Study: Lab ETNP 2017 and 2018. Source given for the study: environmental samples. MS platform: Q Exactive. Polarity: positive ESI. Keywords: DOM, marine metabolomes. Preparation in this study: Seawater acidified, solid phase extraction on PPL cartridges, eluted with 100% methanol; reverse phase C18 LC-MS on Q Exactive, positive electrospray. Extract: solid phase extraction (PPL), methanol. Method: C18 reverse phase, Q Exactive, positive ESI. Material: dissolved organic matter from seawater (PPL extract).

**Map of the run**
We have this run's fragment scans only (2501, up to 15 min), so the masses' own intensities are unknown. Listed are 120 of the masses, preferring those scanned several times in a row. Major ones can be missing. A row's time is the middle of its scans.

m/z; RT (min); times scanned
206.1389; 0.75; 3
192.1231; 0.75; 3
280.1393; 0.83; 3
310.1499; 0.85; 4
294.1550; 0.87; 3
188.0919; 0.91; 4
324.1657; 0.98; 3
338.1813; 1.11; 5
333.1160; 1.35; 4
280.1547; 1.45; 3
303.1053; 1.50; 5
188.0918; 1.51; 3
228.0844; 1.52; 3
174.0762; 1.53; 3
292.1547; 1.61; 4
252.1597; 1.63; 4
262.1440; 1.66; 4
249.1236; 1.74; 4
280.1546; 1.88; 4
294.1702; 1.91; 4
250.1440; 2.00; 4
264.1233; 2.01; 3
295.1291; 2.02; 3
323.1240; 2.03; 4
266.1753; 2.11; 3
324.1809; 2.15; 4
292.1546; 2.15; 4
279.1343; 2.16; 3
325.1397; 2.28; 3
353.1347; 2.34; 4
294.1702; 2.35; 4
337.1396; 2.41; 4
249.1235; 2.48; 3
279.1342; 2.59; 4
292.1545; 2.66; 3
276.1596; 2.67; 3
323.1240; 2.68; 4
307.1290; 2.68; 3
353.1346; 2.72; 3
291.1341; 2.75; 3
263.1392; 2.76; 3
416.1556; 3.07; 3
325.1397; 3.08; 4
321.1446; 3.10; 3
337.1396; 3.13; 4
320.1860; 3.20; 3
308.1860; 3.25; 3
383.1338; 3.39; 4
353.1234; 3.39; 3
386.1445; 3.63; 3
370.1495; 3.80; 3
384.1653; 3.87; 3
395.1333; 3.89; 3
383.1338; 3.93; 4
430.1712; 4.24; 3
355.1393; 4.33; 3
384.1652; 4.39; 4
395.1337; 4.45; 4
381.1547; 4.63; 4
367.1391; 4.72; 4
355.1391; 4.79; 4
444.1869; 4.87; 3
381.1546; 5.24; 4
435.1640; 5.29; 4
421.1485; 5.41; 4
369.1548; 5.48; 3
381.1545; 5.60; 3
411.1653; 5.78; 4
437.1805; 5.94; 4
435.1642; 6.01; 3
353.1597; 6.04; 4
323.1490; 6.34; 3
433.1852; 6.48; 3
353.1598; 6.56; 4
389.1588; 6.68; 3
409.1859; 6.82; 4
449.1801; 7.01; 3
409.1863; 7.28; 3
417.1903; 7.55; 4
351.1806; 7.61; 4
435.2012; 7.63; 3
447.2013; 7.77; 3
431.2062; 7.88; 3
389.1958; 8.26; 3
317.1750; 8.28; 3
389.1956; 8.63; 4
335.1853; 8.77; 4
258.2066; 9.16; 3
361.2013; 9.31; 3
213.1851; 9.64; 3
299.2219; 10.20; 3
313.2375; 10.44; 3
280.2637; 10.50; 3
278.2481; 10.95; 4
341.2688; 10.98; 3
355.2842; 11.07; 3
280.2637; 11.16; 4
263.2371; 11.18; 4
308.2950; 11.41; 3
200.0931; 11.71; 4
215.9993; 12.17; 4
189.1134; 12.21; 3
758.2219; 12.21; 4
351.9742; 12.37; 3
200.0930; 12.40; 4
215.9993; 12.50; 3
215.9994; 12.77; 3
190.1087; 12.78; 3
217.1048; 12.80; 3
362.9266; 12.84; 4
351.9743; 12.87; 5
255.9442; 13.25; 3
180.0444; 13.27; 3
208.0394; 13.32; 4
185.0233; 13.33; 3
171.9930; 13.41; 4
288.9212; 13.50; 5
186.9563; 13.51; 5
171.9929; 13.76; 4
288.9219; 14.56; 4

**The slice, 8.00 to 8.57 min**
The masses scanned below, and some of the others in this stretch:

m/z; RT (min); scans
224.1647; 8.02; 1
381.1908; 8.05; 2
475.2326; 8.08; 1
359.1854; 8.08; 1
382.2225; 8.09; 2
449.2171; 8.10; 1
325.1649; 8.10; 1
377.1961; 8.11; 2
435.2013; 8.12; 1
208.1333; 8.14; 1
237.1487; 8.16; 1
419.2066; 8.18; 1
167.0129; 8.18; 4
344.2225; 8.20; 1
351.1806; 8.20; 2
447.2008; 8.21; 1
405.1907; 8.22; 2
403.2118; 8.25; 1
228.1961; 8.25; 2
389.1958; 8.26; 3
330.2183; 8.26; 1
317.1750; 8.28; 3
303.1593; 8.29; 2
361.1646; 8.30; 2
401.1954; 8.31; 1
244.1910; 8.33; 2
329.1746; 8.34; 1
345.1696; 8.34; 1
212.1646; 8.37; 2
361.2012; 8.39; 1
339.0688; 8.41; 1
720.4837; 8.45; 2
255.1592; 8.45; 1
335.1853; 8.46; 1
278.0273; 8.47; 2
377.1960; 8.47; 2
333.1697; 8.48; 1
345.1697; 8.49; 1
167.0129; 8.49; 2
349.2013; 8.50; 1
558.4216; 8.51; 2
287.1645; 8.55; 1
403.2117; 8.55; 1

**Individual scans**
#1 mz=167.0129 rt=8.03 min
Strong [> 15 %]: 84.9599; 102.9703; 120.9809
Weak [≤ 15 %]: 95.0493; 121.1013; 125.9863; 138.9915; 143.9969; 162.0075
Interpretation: Reads as inorganic or metal-containing ion.

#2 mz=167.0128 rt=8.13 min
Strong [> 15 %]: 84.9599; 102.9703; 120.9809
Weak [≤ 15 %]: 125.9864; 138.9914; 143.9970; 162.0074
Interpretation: Reads as inorganic or metal-containing ion.

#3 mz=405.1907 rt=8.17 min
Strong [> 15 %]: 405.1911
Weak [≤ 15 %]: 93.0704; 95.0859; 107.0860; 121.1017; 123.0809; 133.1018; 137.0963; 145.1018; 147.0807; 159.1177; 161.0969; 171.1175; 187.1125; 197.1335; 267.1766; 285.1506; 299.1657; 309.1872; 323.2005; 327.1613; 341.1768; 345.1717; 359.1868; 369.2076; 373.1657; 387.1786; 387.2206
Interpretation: Ion formula C22H29O7+; adduct and structure open. Class: Prenol lipids.
Peak formulas, by exact mass:
- 93.0704: C7H9+
- 95.0859: C7H11+
- 107.0860: C8H11+
- 121.1017: C9H13+
- 123.0809: C8H11O+
- 133.1018: C10H13+
- 137.0963: C9H13O+
- 145.1018: C11H13+
- 147.0807: C10H11O+
- 159.1177: C12H15+
- 161.0969: C11H13O+
- 171.1175: C13H15+
- 187.1125: C13H15O+
- 197.1335: C15H17+
- 373.1657: C21H25O6+ loss of CH4O
- 405.1911: C22H29O7+ (precursor)

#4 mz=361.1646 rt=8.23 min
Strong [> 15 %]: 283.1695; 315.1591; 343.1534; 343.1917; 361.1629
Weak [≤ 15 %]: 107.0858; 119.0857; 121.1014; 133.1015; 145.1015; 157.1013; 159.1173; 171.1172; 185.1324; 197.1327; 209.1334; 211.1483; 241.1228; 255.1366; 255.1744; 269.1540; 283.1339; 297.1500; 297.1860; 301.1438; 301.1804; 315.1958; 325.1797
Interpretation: Ion formula C20H25O6+; adduct and structure open.
Peak formulas, by exact mass:
- 107.0858: C8H11+
- 119.0857: C9H11+
- 121.1014: C9H13+
- 133.1015: C10H13+
- 145.1015: C11H13+
- 157.1013: C12H13+
- 159.1173: C12H15+
- 171.1172: C13H15+
- 185.1324: C14H17+
- 197.1327: C15H17+
- 209.1334: C16H17+
- 211.1483: C16H19+
- 241.1228: C16H17O2+
- 255.1744: C18H23O+
- 269.1540: C18H21O2+ loss of C2H4O4
- 283.1339: C18H19O3+ loss of C2H6O3
- 283.1695: C19H23O2+ loss of CH2O4
- 301.1438: C18H21O4+ loss of C2H4O2
- 315.1591: C19H23O4+ loss of CH2O2
- 343.1534: C20H23O5+ loss of H2O
- 361.1629: C20H25O6+ (precursor)

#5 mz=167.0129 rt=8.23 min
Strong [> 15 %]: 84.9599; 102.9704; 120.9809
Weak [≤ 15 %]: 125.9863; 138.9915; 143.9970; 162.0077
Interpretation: Reads as inorganic or metal-containing ion.

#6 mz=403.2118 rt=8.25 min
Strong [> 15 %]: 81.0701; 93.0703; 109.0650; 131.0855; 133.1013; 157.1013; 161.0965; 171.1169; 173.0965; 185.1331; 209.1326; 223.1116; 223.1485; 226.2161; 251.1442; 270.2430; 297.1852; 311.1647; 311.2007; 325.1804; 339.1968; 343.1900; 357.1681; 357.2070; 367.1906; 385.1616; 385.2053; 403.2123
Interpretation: Ion formula C23H31O6+; adduct and structure open.
Possible structures for C23H30O6 [M+H]+ (probability):
- CC12CCC3C(CCC4(O)CC(=O)CCC34C=O)C1(O)CCC2C1=CC(=O)OC1 (0.15)
- CC12CCC3C(CC=C4CC(O)C(O)CC43C=O)C1(O)CCC2C1=CC(=O)OC1 (0.05)
- not listed (0.80)
Peak formulas, by exact mass:
- 81.0701: C6H9+
- 93.0703: C7H9+
- 109.0650: C7H9O+
- 131.0855: C10H11+
- 133.1013: C10H13+
- 157.1013: C12H13+
- 161.0965: C11H13O+
- 171.1169: C13H15+
- 173.0965: C12H13O+
- 185.1331: C14H17+
- 209.1326: C16H17+
- 223.1116: C16H15O+
- 223.1485: C17H19+
- 251.1442: C18H19O+
- 297.1852: C20H25O2+
- 311.1647: C20H23O3+ loss of C3H8O3
- 311.2007: C21H27O2+ loss of C2H4O4
- 325.1804: C21H25O3+ loss of C2H6O3
- 339.1968: C22H27O3+ loss of CH2O2 + H2O
- 343.1900: C21H27O4+ loss of C2H4O2
- 357.2070: C22H29O4+ loss of CH2O2
- 367.1906: C23H27O4+ loss of 2 H2O
- 403.2123: C23H31O6+ (precursor)

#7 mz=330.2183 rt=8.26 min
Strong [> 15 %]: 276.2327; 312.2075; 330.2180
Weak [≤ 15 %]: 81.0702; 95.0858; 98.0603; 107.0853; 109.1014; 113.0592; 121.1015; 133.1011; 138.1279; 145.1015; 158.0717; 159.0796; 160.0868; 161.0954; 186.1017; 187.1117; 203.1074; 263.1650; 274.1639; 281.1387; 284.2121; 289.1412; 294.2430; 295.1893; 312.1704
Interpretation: Ion formula probably C19H28N3O2+. A better scan would help confirm this.

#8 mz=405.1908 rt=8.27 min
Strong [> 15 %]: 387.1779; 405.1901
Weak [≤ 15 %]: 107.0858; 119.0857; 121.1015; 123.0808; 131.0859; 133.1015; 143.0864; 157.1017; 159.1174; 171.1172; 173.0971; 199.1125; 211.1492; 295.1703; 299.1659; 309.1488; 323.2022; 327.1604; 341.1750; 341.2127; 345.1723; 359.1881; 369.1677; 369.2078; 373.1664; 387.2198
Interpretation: Ion formula C22H29O7+; adduct and structure open.
Peak formulas, by exact mass:
- 107.0858: C8H11+
- 119.0857: C9H11+
- 121.1015: C9H13+
- 123.0808: C8H11O+
- 131.0859: C10H11+
- 133.1015: C10H13+
- 143.0864: C11H11+
- 157.1017: C12H13+
- 159.1174: C12H15+
- 171.1172: C13H15+
- 173.0971: C12H13O+
- 199.1125: C14H15O+
- 211.1492: C16H19+
- 295.1703: C20H23O2+
- 309.1488: C20H21O3+
- 327.1604: C20H23O4+ loss of C2H6O3
- 341.1750: C21H25O4+ loss of CH2O2 + H2O
- 405.1901: C22H29O7+ (precursor)

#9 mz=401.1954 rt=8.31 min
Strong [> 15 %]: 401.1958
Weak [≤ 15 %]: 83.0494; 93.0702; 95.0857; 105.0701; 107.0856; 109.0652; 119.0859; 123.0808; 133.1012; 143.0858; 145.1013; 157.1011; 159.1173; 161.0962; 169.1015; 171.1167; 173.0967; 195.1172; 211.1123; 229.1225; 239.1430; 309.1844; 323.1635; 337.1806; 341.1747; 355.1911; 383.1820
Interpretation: Ion formula probably C23H29O6+.
Peak formulas, by exact mass:
- 83.0494: C5H7O+
- 93.0702: C7H9+
- 95.0857: C7H11+
- 105.0701: C8H9+
- 107.0856: C8H11+
- 109.0652: C7H9O+
- 119.0859: C9H11+
- 123.0808: C8H11O+
- 133.1012: C10H13+
- 143.0858: C11H11+
- 145.1013: C11H13+
- 157.1011: C12H13+
- 159.1173: C12H15+
- 161.0962: C11H13O+
- 169.1015: C13H13+
- 171.1167: C13H15+
- 173.0967: C12H13O+
- 195.1172: C15H15+
- 211.1123: C15H15O+
- 229.1225: C15H17O2+
- 239.1430: C17H19O+
- 309.1844: C21H25O2+ loss of C2H4O4
- 337.1806: C22H25O3+ loss of CH2O2 + H2O
- 341.1747: C21H25O4+ loss of C2H4O2
- 355.1911: C22H27O4+ loss of CH2O2
- 401.1958: C23H29O6+ (precursor)

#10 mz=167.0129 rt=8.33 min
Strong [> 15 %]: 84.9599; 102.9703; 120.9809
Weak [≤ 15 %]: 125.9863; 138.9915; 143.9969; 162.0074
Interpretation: Reads as inorganic or metal-containing ion.

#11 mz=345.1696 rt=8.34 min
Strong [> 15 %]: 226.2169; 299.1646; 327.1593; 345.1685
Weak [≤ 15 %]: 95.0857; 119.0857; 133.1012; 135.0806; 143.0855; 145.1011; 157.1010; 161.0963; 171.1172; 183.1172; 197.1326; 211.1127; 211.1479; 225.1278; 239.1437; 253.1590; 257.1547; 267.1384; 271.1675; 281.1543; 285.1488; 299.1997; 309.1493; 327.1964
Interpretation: Ion formula C20H25O5+; adduct and structure open.

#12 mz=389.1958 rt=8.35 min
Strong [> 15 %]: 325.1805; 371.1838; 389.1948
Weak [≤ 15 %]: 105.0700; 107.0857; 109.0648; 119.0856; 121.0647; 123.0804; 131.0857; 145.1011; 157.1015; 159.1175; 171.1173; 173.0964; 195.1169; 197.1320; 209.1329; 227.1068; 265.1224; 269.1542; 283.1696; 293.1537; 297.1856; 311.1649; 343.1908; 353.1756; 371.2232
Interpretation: Ion formula C22H29O6+; adduct and structure open.
Peak formulas, by exact mass:
- 105.0700: C8H9+
- 107.0857: C8H11+
- 109.0648: C7H9O+
- 119.0856: C9H11+
- 121.0647: C8H9O+
- 123.0804: C8H11O+
- 131.0857: C10H11+
- 145.1011: C11H13+
- 157.1015: C12H13+
- 159.1175: C12H15+
- 171.1173: C13H15+
- 173.0964: C12H13O+
- 195.1169: C15H15+
- 197.1320: C15H17+
- 209.1329: C16H17+
- 227.1068: C15H15O2+
- 269.1542: C18H21O2+
- 283.1696: C19H23O2+
- 293.1537: C20H21O2+
- 297.1856: C20H25O2+ loss of C2H4O4
- 311.1649: C20H23O3+ loss of C2H6O3
- 325.1805: C21H25O3+ loss of CH2O2 + H2O
- 343.1908: C21H27O4+ loss of CH2O2
- 353.1756: C22H25O4+ loss of 2 H2O
- 389.1948: C22H29O6+ (precursor)

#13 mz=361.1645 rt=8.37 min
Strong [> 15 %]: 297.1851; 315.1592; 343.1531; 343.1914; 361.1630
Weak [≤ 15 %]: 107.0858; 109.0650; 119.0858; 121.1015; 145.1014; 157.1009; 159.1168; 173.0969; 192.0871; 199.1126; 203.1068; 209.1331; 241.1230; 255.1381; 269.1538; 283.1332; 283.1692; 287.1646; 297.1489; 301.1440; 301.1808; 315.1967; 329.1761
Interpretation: Ion C20H25O6+, likely [M+H]+ of C20H24O6; structure open.
Peak formulas, by exact mass:
- 107.0858: C8H11+
- 109.0650: C7H9O+
- 119.0858: C9H11+
- 121.1015: C9H13+
- 145.1014: C11H13+
- 157.1009: C12H13+
- 159.1168: C12H15+
- 173.0969: C12H13O+
- 199.1126: C14H15O+
- 203.1068: C13H15O2+
- 209.1331: C16H17+
- 241.1230: C16H17O2+
- 255.1381: C17H19O2+
- 269.1538: C18H21O2+ loss of C2H4O4
- 283.1332: C18H19O3+ loss of C2H6O3
- 283.1692: C19H23O2+ loss of CH2O4
- 287.1646: C18H23O3+ loss of C2H2O3
- 297.1489: C19H21O3+ loss of CH2O2 + H2O
- 301.1440: C18H21O4+ loss of C2H4O2
- 315.1592: C19H23O4+ loss of CH2O2
- 361.1630: C20H25O6+ (precursor)

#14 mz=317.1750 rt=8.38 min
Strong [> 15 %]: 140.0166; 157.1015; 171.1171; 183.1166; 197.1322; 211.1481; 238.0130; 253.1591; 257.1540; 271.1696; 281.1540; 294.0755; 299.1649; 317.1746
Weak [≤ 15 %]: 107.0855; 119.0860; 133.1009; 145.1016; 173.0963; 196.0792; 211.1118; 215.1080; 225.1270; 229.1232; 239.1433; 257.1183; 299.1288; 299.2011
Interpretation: Ion formula C19H25O4+; adduct and structure open.
Peak formulas, by exact mass:
- 107.0855: C8H11+
- 119.0860: C9H11+
- 133.1009: C10H13+
- 145.1016: C11H13+
- 157.1015: C12H13+
- 171.1171: C13H15+
- 173.0963: C12H13O+
- 183.1166: C14H15+
- 197.1322: C15H17+
- 211.1118: C15H15O+
- 211.1481: C16H19+
- 225.1270: C16H17O+ loss of C3H8O3
- 229.1232: C15H17O2+ loss of C4H8O2
- 239.1433: C17H19O+ loss of C2H6O3
- 253.1591: C18H21O+ loss of CH2O2 + H2O
- 257.1183: C16H17O3+ loss of C3H8O
- 257.1540: C17H21O2+ loss of C2H4O2
- 271.1696: C18H23O2+ loss of CH2O2
- 281.1540: C19H21O2+ loss of 2 H2O
- 299.1649: C19H23O3+ loss of H2O
- 317.1746: C19H25O4+ (precursor)

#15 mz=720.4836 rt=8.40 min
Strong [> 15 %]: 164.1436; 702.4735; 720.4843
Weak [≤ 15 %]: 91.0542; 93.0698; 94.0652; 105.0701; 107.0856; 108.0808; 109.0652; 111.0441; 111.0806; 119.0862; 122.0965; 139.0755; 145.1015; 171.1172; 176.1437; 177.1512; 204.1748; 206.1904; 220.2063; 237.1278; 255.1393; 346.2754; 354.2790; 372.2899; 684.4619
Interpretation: Ion C44H66NO7+, likely [M+H]+ of C44H65NO7; structure open.
Possible structures for C44H65NO7 [M+H]+ (probability):
- C=C1CCCC2=NCC(C)C(C)CC23CCC(C2(C)C=C(C)C(=O)O2)=C(C)C3C=C(C)C(O)CC2OC3(CCC4(OC(CCC4(C)O)C1)O3)CC2C (0.48)
- not listed (0.52)
Peak formulas, by exact mass:
- 107.0856: C8H11+
- 111.0806: C7H11O+
- 119.0862: C9H11+
- 164.1436: C11H18N+
- 177.1512: C12H19N+•
- 204.1748: C14H22N+
- 206.1904: C14H24N+
- 220.2063: C15H26N+
- 354.2790: C24H36NO+
- 372.2899: C24H38NO2+
- 684.4619: C44H62NO5+ loss of 2 H2O
- 702.4735: C44H64NO6+ loss of H2O
- 720.4843: C44H66NO7+ (precursor)

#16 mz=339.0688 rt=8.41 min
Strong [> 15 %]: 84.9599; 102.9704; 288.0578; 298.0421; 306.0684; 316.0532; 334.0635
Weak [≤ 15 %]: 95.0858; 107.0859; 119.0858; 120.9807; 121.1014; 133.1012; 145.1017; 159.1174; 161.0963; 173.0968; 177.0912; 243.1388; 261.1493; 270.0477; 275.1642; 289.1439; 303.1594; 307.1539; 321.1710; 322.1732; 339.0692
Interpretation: Fragments with one fitting formula: 107.0859 C8H11+. Formula: undetermined. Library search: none.

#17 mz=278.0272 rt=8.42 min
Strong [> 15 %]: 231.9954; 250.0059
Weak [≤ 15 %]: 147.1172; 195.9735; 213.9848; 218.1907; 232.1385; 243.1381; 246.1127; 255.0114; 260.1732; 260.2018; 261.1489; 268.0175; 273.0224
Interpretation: Reads as metal adduct ion.

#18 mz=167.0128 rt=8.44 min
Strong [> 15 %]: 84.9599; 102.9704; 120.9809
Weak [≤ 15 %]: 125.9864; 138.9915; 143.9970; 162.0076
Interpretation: Reads as inorganic or metal-containing ion.

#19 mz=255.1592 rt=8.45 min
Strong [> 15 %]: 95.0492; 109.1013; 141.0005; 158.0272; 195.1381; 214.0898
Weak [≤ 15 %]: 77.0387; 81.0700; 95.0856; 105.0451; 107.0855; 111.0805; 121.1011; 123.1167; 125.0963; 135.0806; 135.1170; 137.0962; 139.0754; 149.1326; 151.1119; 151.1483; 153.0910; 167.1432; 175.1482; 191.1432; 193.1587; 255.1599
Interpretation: Ion C14H23O4+, likely [M+H]+ of C14H22O4; structure open.
Peak formulas, by exact mass:
- 95.0492: C6H7O+
- 95.0856: C7H11+
- 109.1013: C8H13+
- 125.0963: C8H13O+
- 135.0806: C9H11O+
- 137.0962: C9H13O+
- 139.0754: C8H11O2+
- 149.1326: C11H17+
- 151.1483: C11H19+
- 167.1432: C11H19O+ loss of C3H4O3
- 191.1432: C13H19O+ loss of CH2O2 + H2O
- 195.1381: C12H19O2+ loss of C2H4O2
- 255.1599: C14H23O4+ (precursor)

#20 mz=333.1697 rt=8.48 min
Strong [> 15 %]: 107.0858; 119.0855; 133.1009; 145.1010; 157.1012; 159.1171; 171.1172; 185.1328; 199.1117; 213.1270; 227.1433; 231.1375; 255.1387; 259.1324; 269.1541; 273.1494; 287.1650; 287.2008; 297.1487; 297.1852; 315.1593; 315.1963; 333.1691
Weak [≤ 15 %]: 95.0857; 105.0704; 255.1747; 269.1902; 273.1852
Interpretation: Ion formula C19H25O5+; adduct and structure open.
Peak formulas, by exact mass:
- 95.0857: C7H11+
- 105.0704: C8H9+
- 107.0858: C8H11+
- 119.0855: C9H11+
- 133.1009: C10H13+
- 145.1010: C11H13+
- 157.1012: C12H13+
- 159.1171: C12H15+
- 171.1172: C13H15+
- 185.1328: C14H17+
- 199.1117: C14H15O+
- 213.1270: C15H17O+
- 227.1433: C16H19O+
- 231.1375: C15H19O2+
- 255.1387: C17H19O2+ loss of C2H6O3
- 255.1747: C18H23O+ loss of CH2O4
- 259.1324: C16H19O3+ loss of C3H6O2
- 269.1541: C18H21O2+ loss of CH2O2 + H2O
- 273.1494: C17H21O3+ loss of C2H4O2
- 287.1650: C18H23O3+ loss of CH2O2
- 297.1487: C19H21O3+ loss of 2 H2O
- 315.1593: C19H23O4+ loss of H2O
- 333.1691: C19H25O5+ (precursor)

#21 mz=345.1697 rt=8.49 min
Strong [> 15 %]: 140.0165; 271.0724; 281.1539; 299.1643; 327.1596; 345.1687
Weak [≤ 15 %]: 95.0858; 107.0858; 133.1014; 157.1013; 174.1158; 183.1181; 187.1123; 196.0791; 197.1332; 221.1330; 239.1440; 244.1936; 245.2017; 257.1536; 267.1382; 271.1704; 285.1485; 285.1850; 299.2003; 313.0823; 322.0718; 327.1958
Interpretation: Ion formula C20H25O5+; adduct and structure open.
Peak formulas, by exact mass:
- 95.0858: C7H11+
- 107.0858: C8H11+
- 133.1014: C10H13+
- 157.1013: C12H13+
- 187.1123: C13H15O+
- 197.1332: C15H17+
- 221.1330: C17H17+
- 239.1440: C17H19O+
- 257.1536: C17H21O2+ loss of C3H4O3
- 267.1382: C18H19O2+ loss of C2H6O3
- 271.1704: C18H23O2+ loss of C2H2O3
- 281.1539: C19H21O2+ loss of CH2O2 + H2O
- 285.1485: C18H21O3+ loss of C2H4O2
- 299.1643: C19H23O3+ loss of CH2O2
- 327.1596: C20H23O4+ loss of H2O
- 345.1687: C20H25O5+ (precursor)

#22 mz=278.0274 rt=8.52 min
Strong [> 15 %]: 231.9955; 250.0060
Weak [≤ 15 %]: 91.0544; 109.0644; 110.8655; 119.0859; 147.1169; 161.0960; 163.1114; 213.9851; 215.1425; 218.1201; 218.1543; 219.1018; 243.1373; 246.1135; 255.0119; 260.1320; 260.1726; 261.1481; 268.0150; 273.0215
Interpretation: Reads as metal adduct ion.

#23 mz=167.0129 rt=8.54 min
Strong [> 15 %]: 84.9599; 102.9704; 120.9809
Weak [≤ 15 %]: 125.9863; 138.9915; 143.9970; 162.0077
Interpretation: Reads as inorganic or metal-containing ion.

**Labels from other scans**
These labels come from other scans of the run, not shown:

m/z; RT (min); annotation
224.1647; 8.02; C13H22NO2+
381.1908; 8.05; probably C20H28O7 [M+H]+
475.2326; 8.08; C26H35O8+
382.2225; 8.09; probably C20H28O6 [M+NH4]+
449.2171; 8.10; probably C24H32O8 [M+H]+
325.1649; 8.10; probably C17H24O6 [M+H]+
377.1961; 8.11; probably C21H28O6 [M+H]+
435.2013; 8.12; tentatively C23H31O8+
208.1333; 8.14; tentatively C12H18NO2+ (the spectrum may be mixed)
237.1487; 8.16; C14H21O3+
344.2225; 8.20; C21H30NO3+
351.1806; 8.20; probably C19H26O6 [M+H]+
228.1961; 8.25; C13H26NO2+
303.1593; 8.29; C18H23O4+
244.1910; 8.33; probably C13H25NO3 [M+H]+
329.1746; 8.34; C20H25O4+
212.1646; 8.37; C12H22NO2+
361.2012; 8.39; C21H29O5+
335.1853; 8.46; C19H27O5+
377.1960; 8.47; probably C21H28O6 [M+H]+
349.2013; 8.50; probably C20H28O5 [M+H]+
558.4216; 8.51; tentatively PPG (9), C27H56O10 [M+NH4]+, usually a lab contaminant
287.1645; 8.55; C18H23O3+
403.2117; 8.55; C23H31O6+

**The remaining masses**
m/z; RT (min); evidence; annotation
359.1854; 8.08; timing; probably [M+H-H2O]+ of the molecule that gives 377.1961 (C21H28O6)
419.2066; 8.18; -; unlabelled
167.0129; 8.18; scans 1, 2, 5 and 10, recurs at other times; probably an inorganic or metal-containing ion (perhaps background, or a peak's tail)
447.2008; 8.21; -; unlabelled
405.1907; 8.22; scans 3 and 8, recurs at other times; C22H29O7+ (perhaps background, or a peak's tail)
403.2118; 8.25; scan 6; C23H31O6+
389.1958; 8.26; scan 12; C22H29O6+
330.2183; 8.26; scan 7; tentatively C19H28N3O2+
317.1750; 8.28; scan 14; C19H25O4+
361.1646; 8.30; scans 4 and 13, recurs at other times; probably C20H24O6 [M+H]+ (perhaps background, or a peak's tail)
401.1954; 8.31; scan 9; tentatively C23H29O6+
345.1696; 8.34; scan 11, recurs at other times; probably C20H25O5+ (perhaps background, or a peak's tail)
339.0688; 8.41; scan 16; unlabelled
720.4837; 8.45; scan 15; probably C44H65NO7 [M+H]+
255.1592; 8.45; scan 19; probably C14H22O4 [M+H]+
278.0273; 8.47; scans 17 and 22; probably a metal adduct ion
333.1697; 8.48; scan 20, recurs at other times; C19H25O5+ (perhaps background, or a peak's tail)
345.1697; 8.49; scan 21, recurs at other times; C20H25O5+ (perhaps background, or a peak's tail)
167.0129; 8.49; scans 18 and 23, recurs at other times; probably an inorganic or metal-containing ion (perhaps background, or a peak's tail)

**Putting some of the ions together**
- At 8.11 min, 2 masses probably come from one molecule, C21H28O6: 377.1961 [M+H]+ and 359.1854 [M+H-H2O]+.